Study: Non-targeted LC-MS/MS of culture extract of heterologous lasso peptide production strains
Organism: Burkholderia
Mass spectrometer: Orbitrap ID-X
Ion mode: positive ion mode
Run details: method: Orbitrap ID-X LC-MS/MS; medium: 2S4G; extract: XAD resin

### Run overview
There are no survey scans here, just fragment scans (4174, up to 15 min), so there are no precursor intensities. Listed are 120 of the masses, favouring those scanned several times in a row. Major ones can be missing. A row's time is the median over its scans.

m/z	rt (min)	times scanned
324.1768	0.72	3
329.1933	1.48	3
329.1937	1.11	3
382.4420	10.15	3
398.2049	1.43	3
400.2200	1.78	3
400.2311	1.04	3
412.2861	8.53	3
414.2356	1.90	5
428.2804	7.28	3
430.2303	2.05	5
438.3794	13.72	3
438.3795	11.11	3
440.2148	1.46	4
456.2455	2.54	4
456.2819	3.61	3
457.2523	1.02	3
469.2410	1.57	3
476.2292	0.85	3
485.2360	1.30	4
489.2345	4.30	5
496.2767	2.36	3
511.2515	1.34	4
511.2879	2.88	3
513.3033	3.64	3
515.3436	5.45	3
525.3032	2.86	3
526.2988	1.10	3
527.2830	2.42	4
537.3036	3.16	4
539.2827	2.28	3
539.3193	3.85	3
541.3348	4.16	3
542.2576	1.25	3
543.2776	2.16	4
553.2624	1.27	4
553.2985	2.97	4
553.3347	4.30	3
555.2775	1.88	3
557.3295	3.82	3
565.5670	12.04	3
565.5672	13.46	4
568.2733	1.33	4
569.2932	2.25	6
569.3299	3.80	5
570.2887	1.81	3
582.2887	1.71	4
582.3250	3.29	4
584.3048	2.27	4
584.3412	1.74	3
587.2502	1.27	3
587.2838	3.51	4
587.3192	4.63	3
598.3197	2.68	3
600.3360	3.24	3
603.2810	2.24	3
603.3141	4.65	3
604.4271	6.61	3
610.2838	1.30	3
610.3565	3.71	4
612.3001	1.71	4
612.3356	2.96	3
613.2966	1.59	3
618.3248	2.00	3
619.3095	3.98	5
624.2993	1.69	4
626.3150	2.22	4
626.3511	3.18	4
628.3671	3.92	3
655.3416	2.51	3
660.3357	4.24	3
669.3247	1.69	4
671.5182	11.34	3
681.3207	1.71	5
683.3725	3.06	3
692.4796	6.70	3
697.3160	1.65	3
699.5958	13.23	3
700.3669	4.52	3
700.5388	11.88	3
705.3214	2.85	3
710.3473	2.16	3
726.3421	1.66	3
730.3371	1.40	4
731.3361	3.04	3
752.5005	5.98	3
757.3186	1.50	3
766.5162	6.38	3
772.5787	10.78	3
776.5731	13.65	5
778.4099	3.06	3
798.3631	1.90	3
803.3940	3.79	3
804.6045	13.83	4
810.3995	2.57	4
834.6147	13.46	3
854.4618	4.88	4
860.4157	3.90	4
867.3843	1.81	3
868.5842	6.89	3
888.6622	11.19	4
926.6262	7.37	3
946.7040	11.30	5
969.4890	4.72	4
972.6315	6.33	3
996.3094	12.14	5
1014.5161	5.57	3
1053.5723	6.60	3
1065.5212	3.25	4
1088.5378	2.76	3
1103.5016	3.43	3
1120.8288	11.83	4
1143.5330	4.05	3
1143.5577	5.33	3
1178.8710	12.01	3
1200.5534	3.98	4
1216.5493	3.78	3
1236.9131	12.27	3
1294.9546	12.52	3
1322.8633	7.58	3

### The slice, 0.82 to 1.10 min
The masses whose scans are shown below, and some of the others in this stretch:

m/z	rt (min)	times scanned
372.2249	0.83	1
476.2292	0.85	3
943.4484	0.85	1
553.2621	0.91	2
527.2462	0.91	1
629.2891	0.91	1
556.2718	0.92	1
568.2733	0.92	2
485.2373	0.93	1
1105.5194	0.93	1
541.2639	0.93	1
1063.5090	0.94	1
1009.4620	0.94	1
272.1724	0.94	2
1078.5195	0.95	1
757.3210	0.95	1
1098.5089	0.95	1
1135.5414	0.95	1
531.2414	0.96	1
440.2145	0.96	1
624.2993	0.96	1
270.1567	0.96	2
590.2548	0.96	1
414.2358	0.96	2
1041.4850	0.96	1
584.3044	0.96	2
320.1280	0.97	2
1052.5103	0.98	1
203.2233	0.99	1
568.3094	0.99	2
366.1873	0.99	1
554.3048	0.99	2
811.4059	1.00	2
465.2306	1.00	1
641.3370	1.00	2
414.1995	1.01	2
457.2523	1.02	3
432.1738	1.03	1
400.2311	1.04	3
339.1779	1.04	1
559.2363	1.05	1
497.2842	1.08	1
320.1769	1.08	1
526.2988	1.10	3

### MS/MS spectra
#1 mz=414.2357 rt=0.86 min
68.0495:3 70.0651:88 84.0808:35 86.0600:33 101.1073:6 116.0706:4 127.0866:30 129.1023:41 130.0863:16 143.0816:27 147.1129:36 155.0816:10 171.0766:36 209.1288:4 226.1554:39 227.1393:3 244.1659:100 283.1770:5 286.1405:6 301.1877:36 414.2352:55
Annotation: [M+H]+ of C18H31N5O6; a weak lead is NCCCCC(NC(=O)C1CCCN1C(=O)CNC(=O)C1CC(O)CN1)C(=O)O or something close to it. Class: Polypeptides.
Assigned peaks: 414.2352 C18H32N5O6+ precursor | 301.1877 C13H25N4O4+ | 286.1405 C12H20N3O5+ | 283.1770 C13H23N4O3+ | 244.1659 C11H22N3O3+ | 226.1554 C11H20N3O2+ | 171.0766 C7H11N2O3+ | 147.1129 C6H15N2O2+ | 143.0816 C6H11N2O2+ | 130.0863 C6H12NO2+ | 129.1023 C6H13N2O+ | 116.0706 C5H10NO2+ | 101.1073 C5H13N2+ | 86.0600 C4H8NO+ | 84.0808 C5H10N+ | 70.0651 C4H8N+
Candidates for C18H31N5O6 [M+H]+, with the chance of each: NCCCCC(NC(=O)C1CCCN1C(=O)CNC(=O)C1CC(O)CN1)C(=O)O 0.42 | none of these 0.58

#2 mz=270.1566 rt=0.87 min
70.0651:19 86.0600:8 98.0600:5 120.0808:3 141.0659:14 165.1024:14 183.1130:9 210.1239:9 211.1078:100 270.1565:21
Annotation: C11H20N5O3+; most likely C11H19N5O3 as [M+H]+. No structure assigned.
Assigned peaks: 270.1565 C11H20N5O3+ precursor | 211.1078 C10H15N2O3+ (loss of CH5N3) | 210.1239 C10H16N3O2+ (loss of CH4N2O) | 183.1130 C9H15N2O2+ (loss of C2H5N3O) | 165.1024 C9H13N2O+ | 141.0659 C6H9N2O2+ | 98.0600 C5H8NO+ | 86.0600 C4H8NO+ | 70.0651 C4H8N+
Candidates for C11H19N5O3 [M+H]+, with the chance of each: N=C(N)NCCCC1NC(=O)C2CC(O)CN2C1=O (in silico) 0.20 | none of these 0.80

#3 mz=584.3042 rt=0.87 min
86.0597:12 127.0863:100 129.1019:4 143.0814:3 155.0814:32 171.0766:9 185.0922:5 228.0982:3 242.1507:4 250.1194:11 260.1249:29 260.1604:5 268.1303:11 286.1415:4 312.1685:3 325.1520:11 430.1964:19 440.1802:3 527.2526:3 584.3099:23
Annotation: Low-mass fragments fit 171.0766 C7H11N2O3+, 86.0597 C4H8NO+.

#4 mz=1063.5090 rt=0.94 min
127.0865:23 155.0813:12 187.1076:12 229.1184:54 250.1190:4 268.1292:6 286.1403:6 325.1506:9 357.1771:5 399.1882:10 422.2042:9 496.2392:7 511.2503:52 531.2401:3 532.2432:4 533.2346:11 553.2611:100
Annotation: No annotation.

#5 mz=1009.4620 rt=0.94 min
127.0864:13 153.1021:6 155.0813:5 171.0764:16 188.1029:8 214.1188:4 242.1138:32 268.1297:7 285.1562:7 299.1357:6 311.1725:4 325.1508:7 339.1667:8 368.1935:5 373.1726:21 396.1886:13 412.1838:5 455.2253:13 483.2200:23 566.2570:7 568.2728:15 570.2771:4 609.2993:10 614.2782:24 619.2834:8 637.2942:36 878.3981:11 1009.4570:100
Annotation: Low-mass fragments fit 171.0764 C7H11N2O3+.

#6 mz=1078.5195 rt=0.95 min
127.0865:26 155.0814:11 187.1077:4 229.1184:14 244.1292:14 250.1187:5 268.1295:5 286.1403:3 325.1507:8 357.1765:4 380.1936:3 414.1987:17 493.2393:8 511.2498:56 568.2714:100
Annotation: No confident match or formula.

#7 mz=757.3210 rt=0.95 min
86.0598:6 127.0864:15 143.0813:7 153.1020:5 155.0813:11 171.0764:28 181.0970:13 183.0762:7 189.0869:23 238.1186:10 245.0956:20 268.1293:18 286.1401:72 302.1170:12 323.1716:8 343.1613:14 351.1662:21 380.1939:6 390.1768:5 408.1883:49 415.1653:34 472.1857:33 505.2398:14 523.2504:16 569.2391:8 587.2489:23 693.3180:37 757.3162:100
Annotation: Low-mass fragments fit 171.0764 C7H11N2O3+, 143.0813 C6H11N2O2+, 86.0598 C4H8NO+.

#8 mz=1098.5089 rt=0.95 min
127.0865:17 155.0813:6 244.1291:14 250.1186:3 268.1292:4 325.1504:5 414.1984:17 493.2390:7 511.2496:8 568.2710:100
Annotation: Unknown.

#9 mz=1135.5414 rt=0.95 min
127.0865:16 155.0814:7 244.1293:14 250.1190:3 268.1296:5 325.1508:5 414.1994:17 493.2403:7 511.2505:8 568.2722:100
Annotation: Best ion formula, uncertain: C48H75N14O18+. This ion alone may not settle the call. Much of the strong signal is not assigned to this ion.

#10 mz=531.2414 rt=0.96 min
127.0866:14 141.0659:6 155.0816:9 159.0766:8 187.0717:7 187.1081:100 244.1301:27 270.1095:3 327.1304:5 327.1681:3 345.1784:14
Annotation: C21H35N6O10+; most likely C21H34N6O10 as [M+H]+. No structure assigned. Class: Polypeptides.
Assigned peaks: 327.1304 C13H19N4O6+ | 244.1301 C10H18N3O4+ | 187.1081 C8H15N2O3+ | 187.0717 C7H11N2O4+ | 159.0766 C6H11N2O3+ | 141.0659 C6H9N2O2+

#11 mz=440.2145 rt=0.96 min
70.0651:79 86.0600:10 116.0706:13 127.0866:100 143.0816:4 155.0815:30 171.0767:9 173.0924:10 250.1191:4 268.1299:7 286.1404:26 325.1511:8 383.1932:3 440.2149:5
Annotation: [M+H]+ of C19H29N5O7; a weak lead is NCC(=O)N1CCCC1C(=O)N1CC(O)CC1C(=O)NCC(=O)N1CCCC1C(=O)O or something close to it.
Assigned peaks: 440.2149 C19H30N5O7+ precursor | 325.1511 C14H21N4O5+ | 286.1404 C12H20N3O5+ | 268.1299 C12H18N3O4+ | 250.1191 C12H16N3O3+ | 173.0924 C7H13N2O3+ | 171.0767 C7H11N2O3+ | 116.0706 C5H10NO2+ | 86.0600 C4H8NO+ | 70.0651 C4H8N+

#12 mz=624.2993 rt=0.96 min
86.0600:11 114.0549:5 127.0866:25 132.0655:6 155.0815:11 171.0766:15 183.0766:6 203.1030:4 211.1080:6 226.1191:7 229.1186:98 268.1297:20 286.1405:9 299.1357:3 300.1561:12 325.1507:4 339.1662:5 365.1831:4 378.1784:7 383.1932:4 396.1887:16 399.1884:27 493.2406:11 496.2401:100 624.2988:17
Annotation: C27H42N7O10+; most likely C27H41N7O10 as [M+H]+. No structure assigned.
Assigned peaks: 624.2988 C27H42N7O10+ precursor | 496.2401 C22H34N5O8+ | 493.2406 C22H33N6O7+ | 399.1884 C17H27N4O7+ | 396.1887 C17H26N5O6+ | 383.1932 C17H27N4O6+ | 378.1784 C17H24N5O5+ | 229.1186 C10H17N2O4+ | 226.1191 C10H16N3O3+ | 211.1080 C10H15N2O3+ | 183.0766 C8H11N2O3+ | 171.0766 C7H11N2O3+ | 132.0655 C5H10NO3+ | 114.0549 C5H8NO2+ | 86.0600 C4H8NO+

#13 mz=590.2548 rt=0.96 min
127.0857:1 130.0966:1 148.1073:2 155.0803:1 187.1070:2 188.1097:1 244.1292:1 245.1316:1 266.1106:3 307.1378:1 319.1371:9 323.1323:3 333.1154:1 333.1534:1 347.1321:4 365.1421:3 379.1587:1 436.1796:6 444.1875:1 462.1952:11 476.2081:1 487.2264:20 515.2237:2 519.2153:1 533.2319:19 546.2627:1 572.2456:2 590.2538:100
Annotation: C24H37N7NaO9+; most likely C24H37N7O9 as [M+Na]+. No structure assigned.
Assigned peaks: 590.2538 C24H37N7NaO9+ precursor | 572.2456 C24H35N7NaO8+ (loss of H2O) | 546.2627 C23H37N7NaO7+ (loss of CO2) | 533.2319 C22H34N6NaO8+ (loss of C2H3NO) | 515.2237 C22H32N6NaO7+ (loss of C2H5NO2) | 487.2264 C21H32N6NaO6+ | 476.2081 C15H31N7NaO9+ | 187.1070 C8H15N2O3+ | 148.1073 C5H14N3O2+

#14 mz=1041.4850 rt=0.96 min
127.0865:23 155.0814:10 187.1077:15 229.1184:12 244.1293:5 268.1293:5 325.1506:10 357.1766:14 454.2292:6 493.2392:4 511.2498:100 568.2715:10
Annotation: Unknown.

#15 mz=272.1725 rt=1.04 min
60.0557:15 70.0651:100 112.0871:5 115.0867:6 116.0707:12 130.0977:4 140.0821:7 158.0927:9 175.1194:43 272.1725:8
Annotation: Composition C11H22N5O3+; not identified further. Class: Carboxylic acids and derivatives.
Assigned peaks: 272.1725 C11H22N5O3+ precursor | 175.1194 C6H15N4O2+ (loss of C5H7NO) | 158.0927 C6H12N3O2+ | 140.0821 C6H10N3O+ | 116.0707 C5H10NO2+ | 115.0867 C5H11N2O+ | 112.0871 C5H10N3+ | 70.0651 C4H8N+

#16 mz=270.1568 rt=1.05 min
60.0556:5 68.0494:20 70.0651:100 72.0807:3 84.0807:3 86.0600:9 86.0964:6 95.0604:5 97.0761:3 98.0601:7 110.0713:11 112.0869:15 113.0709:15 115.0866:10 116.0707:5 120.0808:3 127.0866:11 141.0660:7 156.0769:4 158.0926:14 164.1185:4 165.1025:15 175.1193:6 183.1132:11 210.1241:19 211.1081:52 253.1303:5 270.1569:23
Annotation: Formula candidates: C11H20N5O3+, score 0.88. Top candidate: [M+H]+ of C11H19N5O3. If C11H20N5O3+: fragment formulas: 253.1303 C11H17N4O3+, 211.1081 C10H15N2O3+, 210.1241 C10H16N3O2+, 183.1132 C9H15N2O2+, 175.1193 C6H15N4O2+, 165.1025 C9H13N2O+, 158.0926 C6H12N3O2+, 141.0660 C6H9N2O2+, 116.0707 C5H10NO2+, 115.0866 C5H11N2O+, 113.0709 C5H9N2O+, 112.0869 C5H10N3+, 110.0713 C5H8N3+, 98.0601 C5H8NO+, 95.0604 C5H7N2+, 86.0964 C5H12N+, 86.0600 C4H8NO+, 70.0651 C4H8N+, 68.0494 C4H6N+. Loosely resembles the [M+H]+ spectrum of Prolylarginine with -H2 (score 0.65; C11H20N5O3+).

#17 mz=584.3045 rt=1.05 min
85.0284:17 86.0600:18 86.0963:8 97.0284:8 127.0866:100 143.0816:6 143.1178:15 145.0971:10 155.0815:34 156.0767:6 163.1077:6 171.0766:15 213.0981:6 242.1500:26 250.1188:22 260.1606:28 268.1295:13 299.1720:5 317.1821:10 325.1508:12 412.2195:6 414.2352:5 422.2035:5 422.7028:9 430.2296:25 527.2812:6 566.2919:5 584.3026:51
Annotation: Low-mass fragments fit 171.0766 C7H11N2O3+, 163.1077 C6H15N2O3+, 156.0767 C6H10N3O2+, 145.0971 C6H13N2O2+, 143.1178 C7H15N2O+, 143.0816 C6H11N2O2+, 97.0284 C5H5O2+, 86.0963 C5H12N+, 86.0600 C4H8NO+, 85.0284 C4H5O2+. Formula candidates: C25H42N7O9+, score 0.22.

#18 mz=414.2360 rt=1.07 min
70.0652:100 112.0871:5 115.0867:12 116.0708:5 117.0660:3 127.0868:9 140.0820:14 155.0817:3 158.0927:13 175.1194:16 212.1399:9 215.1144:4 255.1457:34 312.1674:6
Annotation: Low-mass fragments fit 158.0927 C6H12N3O2+, 140.0820 C6H10N3O+, 115.0867 C5H11N2O+, 70.0652 C4H8N+. Possible markers: 70.0652 (proline immonium).

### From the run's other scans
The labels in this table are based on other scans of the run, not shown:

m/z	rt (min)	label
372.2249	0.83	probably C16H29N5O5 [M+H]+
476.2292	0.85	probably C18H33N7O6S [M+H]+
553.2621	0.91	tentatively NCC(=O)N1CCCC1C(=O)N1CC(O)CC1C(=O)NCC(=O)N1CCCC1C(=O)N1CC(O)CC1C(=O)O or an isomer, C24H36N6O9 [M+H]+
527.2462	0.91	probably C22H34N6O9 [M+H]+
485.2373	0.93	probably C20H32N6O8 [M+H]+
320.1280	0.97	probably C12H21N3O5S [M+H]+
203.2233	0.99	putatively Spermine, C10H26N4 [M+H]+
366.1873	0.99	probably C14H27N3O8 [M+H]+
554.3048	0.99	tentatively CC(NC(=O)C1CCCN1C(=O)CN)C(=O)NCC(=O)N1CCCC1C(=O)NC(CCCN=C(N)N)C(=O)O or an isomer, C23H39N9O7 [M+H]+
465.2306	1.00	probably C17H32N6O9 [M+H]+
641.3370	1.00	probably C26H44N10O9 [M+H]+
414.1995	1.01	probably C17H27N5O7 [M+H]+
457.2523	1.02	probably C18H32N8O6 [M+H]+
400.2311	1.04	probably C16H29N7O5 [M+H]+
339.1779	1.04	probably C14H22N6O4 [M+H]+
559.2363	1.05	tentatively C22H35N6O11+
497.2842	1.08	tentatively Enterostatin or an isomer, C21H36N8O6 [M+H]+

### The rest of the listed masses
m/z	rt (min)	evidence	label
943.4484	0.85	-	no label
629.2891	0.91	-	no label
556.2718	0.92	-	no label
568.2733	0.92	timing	probably [M+H]+ of the molecule that gives 590.2548 (C24H37N7O9)
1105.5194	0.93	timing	probably [2M+H]+ of the molecule that gives 553.2621 (C24H36N6O9)
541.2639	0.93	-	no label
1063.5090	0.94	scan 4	no label
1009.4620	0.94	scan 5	no label
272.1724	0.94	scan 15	C11H22N5O3+
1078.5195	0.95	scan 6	no label
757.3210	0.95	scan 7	no label
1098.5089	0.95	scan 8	no label
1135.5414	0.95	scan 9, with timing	probably [2M+H]+ of the molecule that gives 590.2548 (C24H37N7O9)
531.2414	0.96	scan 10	probably C21H34N6O10 [M+H]+
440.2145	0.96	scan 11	tentatively NCC(=O)N1CCCC1C(=O)N1CC(O)CC1C(=O)NCC(=O)N1CCCC1C(=O)O or an isomer, C19H29N5O7 [M+H]+
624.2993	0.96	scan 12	probably C27H41N7O10 [M+H]+
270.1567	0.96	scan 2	probably C11H19N5O3 [M+H]+
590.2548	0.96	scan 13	probably C24H37N7O9 [M+Na]+
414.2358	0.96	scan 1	tentatively NCCCCC(NC(=O)C1CCCN1C(=O)CNC(=O)C1CC(O)CN1)C(=O)O or an isomer, C18H31N5O6 [M+H]+
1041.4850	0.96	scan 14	no label
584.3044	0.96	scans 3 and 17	no label
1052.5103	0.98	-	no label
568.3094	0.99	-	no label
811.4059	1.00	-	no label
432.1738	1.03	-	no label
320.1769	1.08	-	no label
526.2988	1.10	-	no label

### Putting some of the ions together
- At 0.91 min, 2 masses probably come from one molecule, tentatively NCC(=O)N1CCCC1C(=O)N1CC(O)CC1C(=O)NCC(=O)N1CCCC1C(=O)N1CC(O)CC1C(=O)O or an isomer (C24H36N6O9): 553.2621 [M+H]+ and 1105.5194 [2M+H]+.
- At 0.96 min, 3 masses probably come from one molecule, C24H37N7O9: 590.2548 [M+Na]+, 568.2733 [M+H]+ and 1135.5414 [2M+H]+.